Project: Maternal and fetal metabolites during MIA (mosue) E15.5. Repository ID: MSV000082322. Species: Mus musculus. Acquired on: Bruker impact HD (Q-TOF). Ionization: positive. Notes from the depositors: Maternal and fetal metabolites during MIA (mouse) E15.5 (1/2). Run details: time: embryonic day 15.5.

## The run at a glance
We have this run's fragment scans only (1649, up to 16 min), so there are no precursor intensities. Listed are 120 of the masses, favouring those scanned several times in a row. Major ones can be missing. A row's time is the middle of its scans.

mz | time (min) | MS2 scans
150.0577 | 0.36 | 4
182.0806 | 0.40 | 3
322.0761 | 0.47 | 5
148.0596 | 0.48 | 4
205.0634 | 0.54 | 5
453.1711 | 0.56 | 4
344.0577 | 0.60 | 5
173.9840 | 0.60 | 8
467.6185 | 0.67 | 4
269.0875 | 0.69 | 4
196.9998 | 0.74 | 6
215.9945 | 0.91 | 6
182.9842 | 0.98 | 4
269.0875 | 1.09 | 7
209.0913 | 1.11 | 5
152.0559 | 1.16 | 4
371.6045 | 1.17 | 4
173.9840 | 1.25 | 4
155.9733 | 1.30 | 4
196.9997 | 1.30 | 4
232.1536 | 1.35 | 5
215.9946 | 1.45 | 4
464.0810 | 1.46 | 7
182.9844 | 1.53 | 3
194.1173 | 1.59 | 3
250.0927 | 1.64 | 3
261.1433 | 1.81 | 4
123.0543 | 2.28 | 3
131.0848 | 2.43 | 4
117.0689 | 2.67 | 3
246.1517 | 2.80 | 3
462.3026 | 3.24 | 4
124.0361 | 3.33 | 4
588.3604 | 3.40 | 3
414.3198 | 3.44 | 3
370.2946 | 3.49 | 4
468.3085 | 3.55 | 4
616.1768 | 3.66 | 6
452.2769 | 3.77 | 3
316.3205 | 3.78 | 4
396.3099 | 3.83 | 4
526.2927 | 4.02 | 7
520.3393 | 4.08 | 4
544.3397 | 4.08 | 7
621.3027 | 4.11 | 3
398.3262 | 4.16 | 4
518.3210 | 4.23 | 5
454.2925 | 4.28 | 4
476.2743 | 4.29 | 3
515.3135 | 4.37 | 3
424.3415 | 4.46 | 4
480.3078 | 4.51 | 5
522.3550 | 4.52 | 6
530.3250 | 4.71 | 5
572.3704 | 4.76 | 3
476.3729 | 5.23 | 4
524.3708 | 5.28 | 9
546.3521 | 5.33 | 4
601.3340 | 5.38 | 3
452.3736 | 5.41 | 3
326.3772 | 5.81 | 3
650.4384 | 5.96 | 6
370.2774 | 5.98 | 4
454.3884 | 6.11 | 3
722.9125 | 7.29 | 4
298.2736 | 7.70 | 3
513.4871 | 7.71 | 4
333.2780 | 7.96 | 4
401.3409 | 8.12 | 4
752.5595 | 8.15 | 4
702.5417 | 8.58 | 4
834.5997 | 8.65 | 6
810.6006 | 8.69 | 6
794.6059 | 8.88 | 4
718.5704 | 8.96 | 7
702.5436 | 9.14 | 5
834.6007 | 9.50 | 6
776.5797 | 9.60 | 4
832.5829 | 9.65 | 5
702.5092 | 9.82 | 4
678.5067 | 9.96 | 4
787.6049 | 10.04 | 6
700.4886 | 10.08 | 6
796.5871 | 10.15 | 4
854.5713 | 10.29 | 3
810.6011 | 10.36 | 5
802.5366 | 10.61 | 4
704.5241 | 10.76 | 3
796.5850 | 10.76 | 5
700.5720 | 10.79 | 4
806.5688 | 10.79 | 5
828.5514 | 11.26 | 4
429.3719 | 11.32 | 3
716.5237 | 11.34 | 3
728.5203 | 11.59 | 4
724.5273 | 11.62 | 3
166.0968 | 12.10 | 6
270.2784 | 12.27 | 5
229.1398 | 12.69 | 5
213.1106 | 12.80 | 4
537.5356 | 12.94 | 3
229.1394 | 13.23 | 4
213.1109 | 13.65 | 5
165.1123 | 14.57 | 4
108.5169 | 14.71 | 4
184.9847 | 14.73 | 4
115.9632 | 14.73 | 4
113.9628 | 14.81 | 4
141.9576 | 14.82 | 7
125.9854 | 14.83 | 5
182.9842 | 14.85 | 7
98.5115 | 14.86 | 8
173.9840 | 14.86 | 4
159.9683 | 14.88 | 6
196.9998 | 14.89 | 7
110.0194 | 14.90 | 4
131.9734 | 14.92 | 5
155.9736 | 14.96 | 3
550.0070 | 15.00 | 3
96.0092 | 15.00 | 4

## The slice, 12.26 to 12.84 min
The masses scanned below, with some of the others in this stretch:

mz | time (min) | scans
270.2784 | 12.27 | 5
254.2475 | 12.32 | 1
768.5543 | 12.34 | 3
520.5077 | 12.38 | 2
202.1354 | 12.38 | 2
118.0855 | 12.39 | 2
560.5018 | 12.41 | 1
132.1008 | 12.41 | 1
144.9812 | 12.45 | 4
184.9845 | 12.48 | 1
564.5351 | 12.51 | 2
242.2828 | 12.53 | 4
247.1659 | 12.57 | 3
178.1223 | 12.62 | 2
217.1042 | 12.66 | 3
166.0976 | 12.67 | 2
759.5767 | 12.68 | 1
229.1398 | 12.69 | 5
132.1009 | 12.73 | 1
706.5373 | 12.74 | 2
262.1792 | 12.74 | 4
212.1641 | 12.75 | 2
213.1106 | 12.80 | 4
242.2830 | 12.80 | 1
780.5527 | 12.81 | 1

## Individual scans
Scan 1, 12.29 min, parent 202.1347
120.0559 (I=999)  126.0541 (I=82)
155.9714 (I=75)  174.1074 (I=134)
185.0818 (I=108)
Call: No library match. Formula candidates: C12H16N3+, score 0.11.

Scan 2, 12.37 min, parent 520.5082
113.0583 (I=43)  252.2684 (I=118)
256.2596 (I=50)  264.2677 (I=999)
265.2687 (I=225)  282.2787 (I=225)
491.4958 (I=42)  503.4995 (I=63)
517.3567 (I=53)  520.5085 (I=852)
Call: ceramide; Cer 18:1;O2/16:0; C34H67NO3; [M+H-H2O]+. Double-bond positions are not determined.
Peak assignments: 520.5085 C34H66NO2+ precursor; 282.2787 C18H36NO+; 264.2677 C18H34N+; 252.2684 C17H34N+; 113.0583 C6H9O2+

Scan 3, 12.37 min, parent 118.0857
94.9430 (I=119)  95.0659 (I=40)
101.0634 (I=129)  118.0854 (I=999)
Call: Best ion formula, uncertain: C5H12NO2+.

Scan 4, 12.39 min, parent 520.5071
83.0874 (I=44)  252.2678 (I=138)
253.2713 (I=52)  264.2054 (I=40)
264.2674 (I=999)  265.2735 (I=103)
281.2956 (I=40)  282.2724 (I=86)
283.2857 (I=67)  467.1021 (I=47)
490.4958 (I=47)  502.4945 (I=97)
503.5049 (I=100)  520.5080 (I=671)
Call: ceramide; Cer 18:1;O2/16:0; C34H67NO3; [M+H-H2O]+. Double-bond positions are not determined.
Peak assignments: 520.5080 C34H66NO2+ precursor; 502.4945 C34H64NO+; 490.4958 C33H64NO+; 264.2674 C18H34N+; 252.2678 C17H34N+

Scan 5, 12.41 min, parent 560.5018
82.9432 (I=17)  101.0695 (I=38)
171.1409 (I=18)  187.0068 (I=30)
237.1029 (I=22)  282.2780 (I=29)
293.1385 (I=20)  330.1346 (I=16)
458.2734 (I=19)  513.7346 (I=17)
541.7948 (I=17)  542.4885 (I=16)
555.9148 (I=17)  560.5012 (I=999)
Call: Ion formula C34H67NNaO3+; adduct and structure open. This ion alone may not settle the call.

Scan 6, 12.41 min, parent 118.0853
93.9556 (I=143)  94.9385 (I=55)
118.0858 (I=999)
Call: Best ion formula, uncertain: C5H12NO2+. This scan alone may not settle the call.

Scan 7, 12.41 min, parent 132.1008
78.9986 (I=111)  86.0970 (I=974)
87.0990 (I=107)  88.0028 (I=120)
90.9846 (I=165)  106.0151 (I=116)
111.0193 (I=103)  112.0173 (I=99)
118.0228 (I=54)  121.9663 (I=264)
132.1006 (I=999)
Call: Best ion formula, uncertain: C6H14NO2+. This scan alone may not settle the call.

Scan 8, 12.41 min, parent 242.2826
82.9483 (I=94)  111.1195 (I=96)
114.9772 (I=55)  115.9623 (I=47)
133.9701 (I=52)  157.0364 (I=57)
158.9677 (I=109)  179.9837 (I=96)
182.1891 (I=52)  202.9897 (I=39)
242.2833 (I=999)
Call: Best ion formula, uncertain: C16H36N+. This scan alone may not settle the call.

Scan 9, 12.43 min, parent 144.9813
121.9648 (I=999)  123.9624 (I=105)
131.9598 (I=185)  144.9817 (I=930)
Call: Reads as inorganic or metal-containing ion. Confidence 0.80.

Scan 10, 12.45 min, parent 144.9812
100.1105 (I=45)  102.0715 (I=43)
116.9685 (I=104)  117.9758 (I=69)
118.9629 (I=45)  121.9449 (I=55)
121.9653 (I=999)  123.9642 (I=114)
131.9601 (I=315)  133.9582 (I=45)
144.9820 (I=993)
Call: Reads as inorganic or metal-containing ion. Confidence 0.80.

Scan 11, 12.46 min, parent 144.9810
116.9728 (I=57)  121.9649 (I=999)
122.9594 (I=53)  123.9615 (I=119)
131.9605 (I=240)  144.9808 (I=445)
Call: Reads as inorganic or metal-containing ion. Confidence 0.80.

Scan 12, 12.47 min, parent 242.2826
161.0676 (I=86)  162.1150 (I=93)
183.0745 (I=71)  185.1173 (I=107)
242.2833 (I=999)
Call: Best ion formula, uncertain: C16H36N+.

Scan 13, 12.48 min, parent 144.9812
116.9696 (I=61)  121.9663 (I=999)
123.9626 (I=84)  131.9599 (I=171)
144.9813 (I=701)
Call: Reads as inorganic or metal-containing ion. Confidence 0.80.

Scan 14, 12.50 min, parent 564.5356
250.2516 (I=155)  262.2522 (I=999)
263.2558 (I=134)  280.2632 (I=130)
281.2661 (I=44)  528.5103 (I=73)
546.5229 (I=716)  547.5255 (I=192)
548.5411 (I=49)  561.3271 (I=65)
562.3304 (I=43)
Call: Ion C36H70NO3+, likely [M+H]+ of C36H69NO3; structure open. Confidence 0.98. Class: Sphingolipids.
Peak assignments: 546.5229 C36H68NO2+; 528.5103 C36H66NO+; 280.2632 C18H34NO+; 262.2522 C18H32N+; 250.2516 C17H32N+

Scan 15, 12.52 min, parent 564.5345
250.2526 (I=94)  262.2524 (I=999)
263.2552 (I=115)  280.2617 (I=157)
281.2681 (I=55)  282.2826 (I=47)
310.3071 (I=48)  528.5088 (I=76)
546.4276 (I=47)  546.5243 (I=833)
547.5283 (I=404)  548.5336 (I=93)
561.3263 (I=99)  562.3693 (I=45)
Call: Ion C36H70NO3+, likely [M+H]+ of C36H69NO3; structure open. Confidence 0.98. Class: Sphingolipids.
Peak assignments: 546.5243 C36H68NO2+; 528.5088 C36H66NO+; 310.3071 C20H40NO+; 280.2617 C18H34NO+; 262.2524 C18H32N+; 250.2526 C17H32N+

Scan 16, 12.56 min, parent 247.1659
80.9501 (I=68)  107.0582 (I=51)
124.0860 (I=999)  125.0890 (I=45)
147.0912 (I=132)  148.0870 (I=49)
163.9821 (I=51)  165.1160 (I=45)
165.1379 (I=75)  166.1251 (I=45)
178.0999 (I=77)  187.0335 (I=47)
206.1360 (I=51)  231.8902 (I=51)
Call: Best ion formula, uncertain: C12H19N6+. This spectrum alone may not be enough to confirm it. Confidence 0.75.
Peak assignments: 165.1379 C10H17N2+; 148.0870 C8H10N3+; 147.0912 C9H11N2+; 124.0860 C6H10N3+

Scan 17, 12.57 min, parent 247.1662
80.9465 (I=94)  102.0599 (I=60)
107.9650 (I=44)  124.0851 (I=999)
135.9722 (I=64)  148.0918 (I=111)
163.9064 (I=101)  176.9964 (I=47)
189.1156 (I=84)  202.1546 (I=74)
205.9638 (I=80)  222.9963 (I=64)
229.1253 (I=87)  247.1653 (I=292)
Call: Best ion formula, uncertain: C12H19N6+. This scan alone may not settle the call. Some main peaks are unassigned, so the spectrum may be mixed.

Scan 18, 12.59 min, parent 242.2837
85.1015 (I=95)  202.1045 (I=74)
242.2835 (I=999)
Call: Best ion formula, uncertain: C16H36N+. Confidence 0.85. Class: Organonitrogen compounds. This scan alone may not settle the call.
Peak assignments: 242.2835 C16H36N+ precursor; 85.1015 C6H13+

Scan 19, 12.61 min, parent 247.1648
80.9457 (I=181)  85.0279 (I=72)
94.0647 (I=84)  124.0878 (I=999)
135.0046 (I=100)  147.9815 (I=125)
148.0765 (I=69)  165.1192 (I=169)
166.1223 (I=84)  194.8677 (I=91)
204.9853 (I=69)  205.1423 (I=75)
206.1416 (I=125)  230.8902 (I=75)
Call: Best ion formula, uncertain: C12H19N6+. This scan alone may not settle the call.

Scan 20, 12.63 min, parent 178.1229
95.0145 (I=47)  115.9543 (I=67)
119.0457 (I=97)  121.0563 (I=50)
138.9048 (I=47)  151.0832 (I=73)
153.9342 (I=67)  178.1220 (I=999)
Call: Best ion formula, uncertain: C11H16NO+. This scan alone may not settle the call.

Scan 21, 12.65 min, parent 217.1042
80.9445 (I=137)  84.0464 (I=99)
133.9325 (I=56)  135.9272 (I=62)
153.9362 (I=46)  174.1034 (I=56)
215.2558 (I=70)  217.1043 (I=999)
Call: Reads as inorganic or metal-containing ion. This scan alone may not settle the call. Confidence 0.77.

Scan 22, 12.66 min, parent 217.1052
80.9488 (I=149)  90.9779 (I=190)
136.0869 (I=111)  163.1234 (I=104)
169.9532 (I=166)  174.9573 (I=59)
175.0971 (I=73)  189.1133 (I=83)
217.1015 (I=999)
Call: Reads as inorganic or metal-containing ion. This scan alone may not settle the call. Confidence 0.74.

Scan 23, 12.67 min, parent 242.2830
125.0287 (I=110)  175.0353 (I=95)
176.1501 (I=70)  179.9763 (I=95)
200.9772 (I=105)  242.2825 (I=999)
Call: Best ion formula, uncertain: C16H36N+.

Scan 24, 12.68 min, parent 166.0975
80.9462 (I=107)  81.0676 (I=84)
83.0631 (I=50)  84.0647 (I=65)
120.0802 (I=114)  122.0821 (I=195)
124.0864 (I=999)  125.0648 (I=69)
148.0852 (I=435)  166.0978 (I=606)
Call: Ion C8H12N3O+, likely [M+H]+ of C8H11N3O; structure open. Confidence 0.91.
Chance of each structure for C8H11N3O [M+H]+: N-(4,6-dimethylpyrimidin-2-yl)acetamide, CC(=O)Nc1nc(C)cc(C)n1, p=0.06; 1-(4,6-dimethyl-1,3,5-triazin-2-yl)propan-2-one, CC(=O)Cc1nc(C)nc(C)n1, p=0.05; CC(=O)Nc1cnc(C)nc1C (in silico), p=0.03; N-(2,5-dimethylpyrimidin-4-yl)acetamide, CC(=O)Nc1nc(C)ncc1C (in silico), p=0.03; something else, p=0.83
Peak assignments: 166.0978 C8H12N3O+ precursor; 148.0852 C8H10N3+; 124.0864 C6H10N3+

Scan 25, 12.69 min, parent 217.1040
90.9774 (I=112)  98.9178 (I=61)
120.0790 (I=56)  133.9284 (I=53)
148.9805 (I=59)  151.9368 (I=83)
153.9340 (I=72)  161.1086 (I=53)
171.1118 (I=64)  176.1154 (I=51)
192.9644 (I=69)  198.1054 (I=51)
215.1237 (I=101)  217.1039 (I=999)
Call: Reads as inorganic or metal-containing ion. This scan alone may not settle the call. Confidence 0.76.

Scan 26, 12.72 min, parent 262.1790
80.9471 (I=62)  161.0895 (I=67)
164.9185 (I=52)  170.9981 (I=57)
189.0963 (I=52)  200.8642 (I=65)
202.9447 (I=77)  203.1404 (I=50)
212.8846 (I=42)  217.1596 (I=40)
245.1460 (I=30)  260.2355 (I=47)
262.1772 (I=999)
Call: Best ion formula, uncertain: C16H24NO2+. This scan alone may not settle the call.

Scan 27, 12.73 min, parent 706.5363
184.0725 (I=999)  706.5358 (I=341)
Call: [M+H]+ of PC 30:0, C38H76NO8P (rule-based lipid annotation). Sum composition; the individual chains are not resolved.
Peak assignments: 706.5358 C38H77NO8P+ precursor; 184.0725 C5H15NO4P+

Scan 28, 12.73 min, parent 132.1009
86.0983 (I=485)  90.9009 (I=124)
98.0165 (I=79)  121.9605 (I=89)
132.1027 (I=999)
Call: Best ion formula, uncertain: C6H14NO2+.

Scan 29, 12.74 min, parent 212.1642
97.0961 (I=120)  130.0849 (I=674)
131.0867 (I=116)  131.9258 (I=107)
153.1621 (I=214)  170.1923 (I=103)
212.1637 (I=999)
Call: Ion C12H22NO2+, likely [M+H]+ of C12H21NO2; structure open. This scan alone may not settle the call. Confidence 0.79.
Chance of each structure for C12H21NO2 [M+H]+: 1-(cyclohexylamino)cyclopentane-1-carboxylic acid, O=C(O)C1(NC2CCCCC2)CCCC1, p=0.45; cyclohexyl piperidine-2-carboxylate, O=C(OC1CCCCC1)C1CCCCN1, p=0.04; something else, p=0.51
Peak assignments: 212.1637 C12H22NO2+ precursor; 153.1621 C11H21+; 130.0849 C6H12NO2+

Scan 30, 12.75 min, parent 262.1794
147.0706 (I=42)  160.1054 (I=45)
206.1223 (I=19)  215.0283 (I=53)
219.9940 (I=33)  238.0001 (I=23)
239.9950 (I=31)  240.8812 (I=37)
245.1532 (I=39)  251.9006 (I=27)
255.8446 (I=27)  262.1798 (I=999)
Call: Best ion formula, uncertain: C16H24NO2+.

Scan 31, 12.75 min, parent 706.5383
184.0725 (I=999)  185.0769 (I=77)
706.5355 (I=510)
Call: Lipid: PC 30:0 (C38H76NO8P, [M+H]+).
Peak assignments: 706.5355 C38H77NO8P+ precursor; 184.0725 C5H15NO4P+

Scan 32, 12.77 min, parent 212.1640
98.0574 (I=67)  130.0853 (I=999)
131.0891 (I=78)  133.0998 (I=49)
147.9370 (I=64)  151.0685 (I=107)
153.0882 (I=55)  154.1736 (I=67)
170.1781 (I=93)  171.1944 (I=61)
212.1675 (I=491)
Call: Ion C12H22NO2+, likely [M+H]+ of C12H21NO2; structure open. This scan alone may not settle the call. Confidence 0.79.
Chance of each structure for C12H21NO2 [M+H]+: 1-(cyclohexylamino)cyclopentane-1-carboxylic acid, O=C(O)C1(NC2CCCCC2)CCCC1, p=0.45; cyclohexyl piperidine-2-carboxylate, O=C(OC1CCCCC1)C1CCCCN1, p=0.04; something else, p=0.51
Peak assignments: 133.0998 C10H13+; 130.0853 C6H12NO2+

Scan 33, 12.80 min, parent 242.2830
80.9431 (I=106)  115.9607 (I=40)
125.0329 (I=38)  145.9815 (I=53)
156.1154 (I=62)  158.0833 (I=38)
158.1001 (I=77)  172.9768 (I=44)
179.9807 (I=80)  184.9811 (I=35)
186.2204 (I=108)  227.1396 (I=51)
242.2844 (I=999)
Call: Best ion formula, uncertain: C16H36N+.

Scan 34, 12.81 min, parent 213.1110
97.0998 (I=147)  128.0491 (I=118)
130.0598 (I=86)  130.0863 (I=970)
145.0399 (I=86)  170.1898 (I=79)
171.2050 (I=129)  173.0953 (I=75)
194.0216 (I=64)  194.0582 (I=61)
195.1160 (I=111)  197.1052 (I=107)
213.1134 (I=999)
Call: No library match. No confident formula. Small ions: 97.0998 C7H13+.

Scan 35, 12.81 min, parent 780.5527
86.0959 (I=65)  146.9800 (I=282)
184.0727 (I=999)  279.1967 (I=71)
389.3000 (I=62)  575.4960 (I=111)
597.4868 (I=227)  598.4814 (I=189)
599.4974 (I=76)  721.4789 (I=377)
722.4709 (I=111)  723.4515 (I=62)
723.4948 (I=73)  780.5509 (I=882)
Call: Best ion formula, uncertain: C42H80NNaO8P+. Confidence 0.62. Class: Glycerophospholipids.
Peak assignments: 780.5509 C42H80NNaO8P+ precursor; 722.4709 C38H70NNaO8P+; 597.4868 C39H65O4+; 575.4960 C35H68NaO4+; 389.3000 C23H42NaO3+; 146.9800 C2H5NaO4P+; 86.0959 C5H12N+

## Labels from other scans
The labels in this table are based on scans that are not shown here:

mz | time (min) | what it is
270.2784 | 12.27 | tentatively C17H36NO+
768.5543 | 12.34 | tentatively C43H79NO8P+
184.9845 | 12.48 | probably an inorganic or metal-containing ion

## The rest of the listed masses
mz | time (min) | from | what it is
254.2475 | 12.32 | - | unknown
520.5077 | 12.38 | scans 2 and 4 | Cer 18:1;O2/16:0, C34H67NO3 [M+H-H2O]+
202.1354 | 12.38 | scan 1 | unknown
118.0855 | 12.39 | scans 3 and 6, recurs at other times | tentatively C5H12NO2+ (perhaps background, or a peak's tail)
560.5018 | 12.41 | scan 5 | probably C34H67NNaO3+
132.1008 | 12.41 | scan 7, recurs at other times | tentatively C6H14NO2+ (perhaps background, or a peak's tail)
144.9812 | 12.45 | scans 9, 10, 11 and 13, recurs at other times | probably an inorganic or metal-containing ion (perhaps background, or a peak's tail)
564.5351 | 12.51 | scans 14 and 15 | probably C36H69NO3 [M+H]+
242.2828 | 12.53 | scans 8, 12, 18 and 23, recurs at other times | tentatively C16H36N+ (perhaps background, or a peak's tail)
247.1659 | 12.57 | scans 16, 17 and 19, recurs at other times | tentatively C12H19N6+ (perhaps background, or a peak's tail)
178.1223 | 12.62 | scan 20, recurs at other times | tentatively C11H16NO+ (perhaps background, or a peak's tail)
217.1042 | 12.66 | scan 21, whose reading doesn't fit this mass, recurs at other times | unknown (perhaps background, or a peak's tail)
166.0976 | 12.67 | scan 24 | probably C8H11N3O [M+H]+
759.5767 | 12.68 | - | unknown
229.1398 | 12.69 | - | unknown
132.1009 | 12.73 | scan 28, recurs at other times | tentatively C6H14NO2+ (perhaps background, or a peak's tail)
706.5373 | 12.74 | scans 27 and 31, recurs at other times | PC 30:0, C38H76NO8P [M+H]+ (perhaps background, or a peak's tail)
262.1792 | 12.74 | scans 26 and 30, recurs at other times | tentatively C16H24NO2+ (perhaps background, or a peak's tail)
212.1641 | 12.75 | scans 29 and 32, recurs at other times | probably C12H21NO2 [M+H]+ (perhaps background, or a peak's tail)
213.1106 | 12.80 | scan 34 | unknown
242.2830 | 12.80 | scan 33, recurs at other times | tentatively C16H36N+ (perhaps background, or a peak's tail)
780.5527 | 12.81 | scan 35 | tentatively C42H80NNaO8P+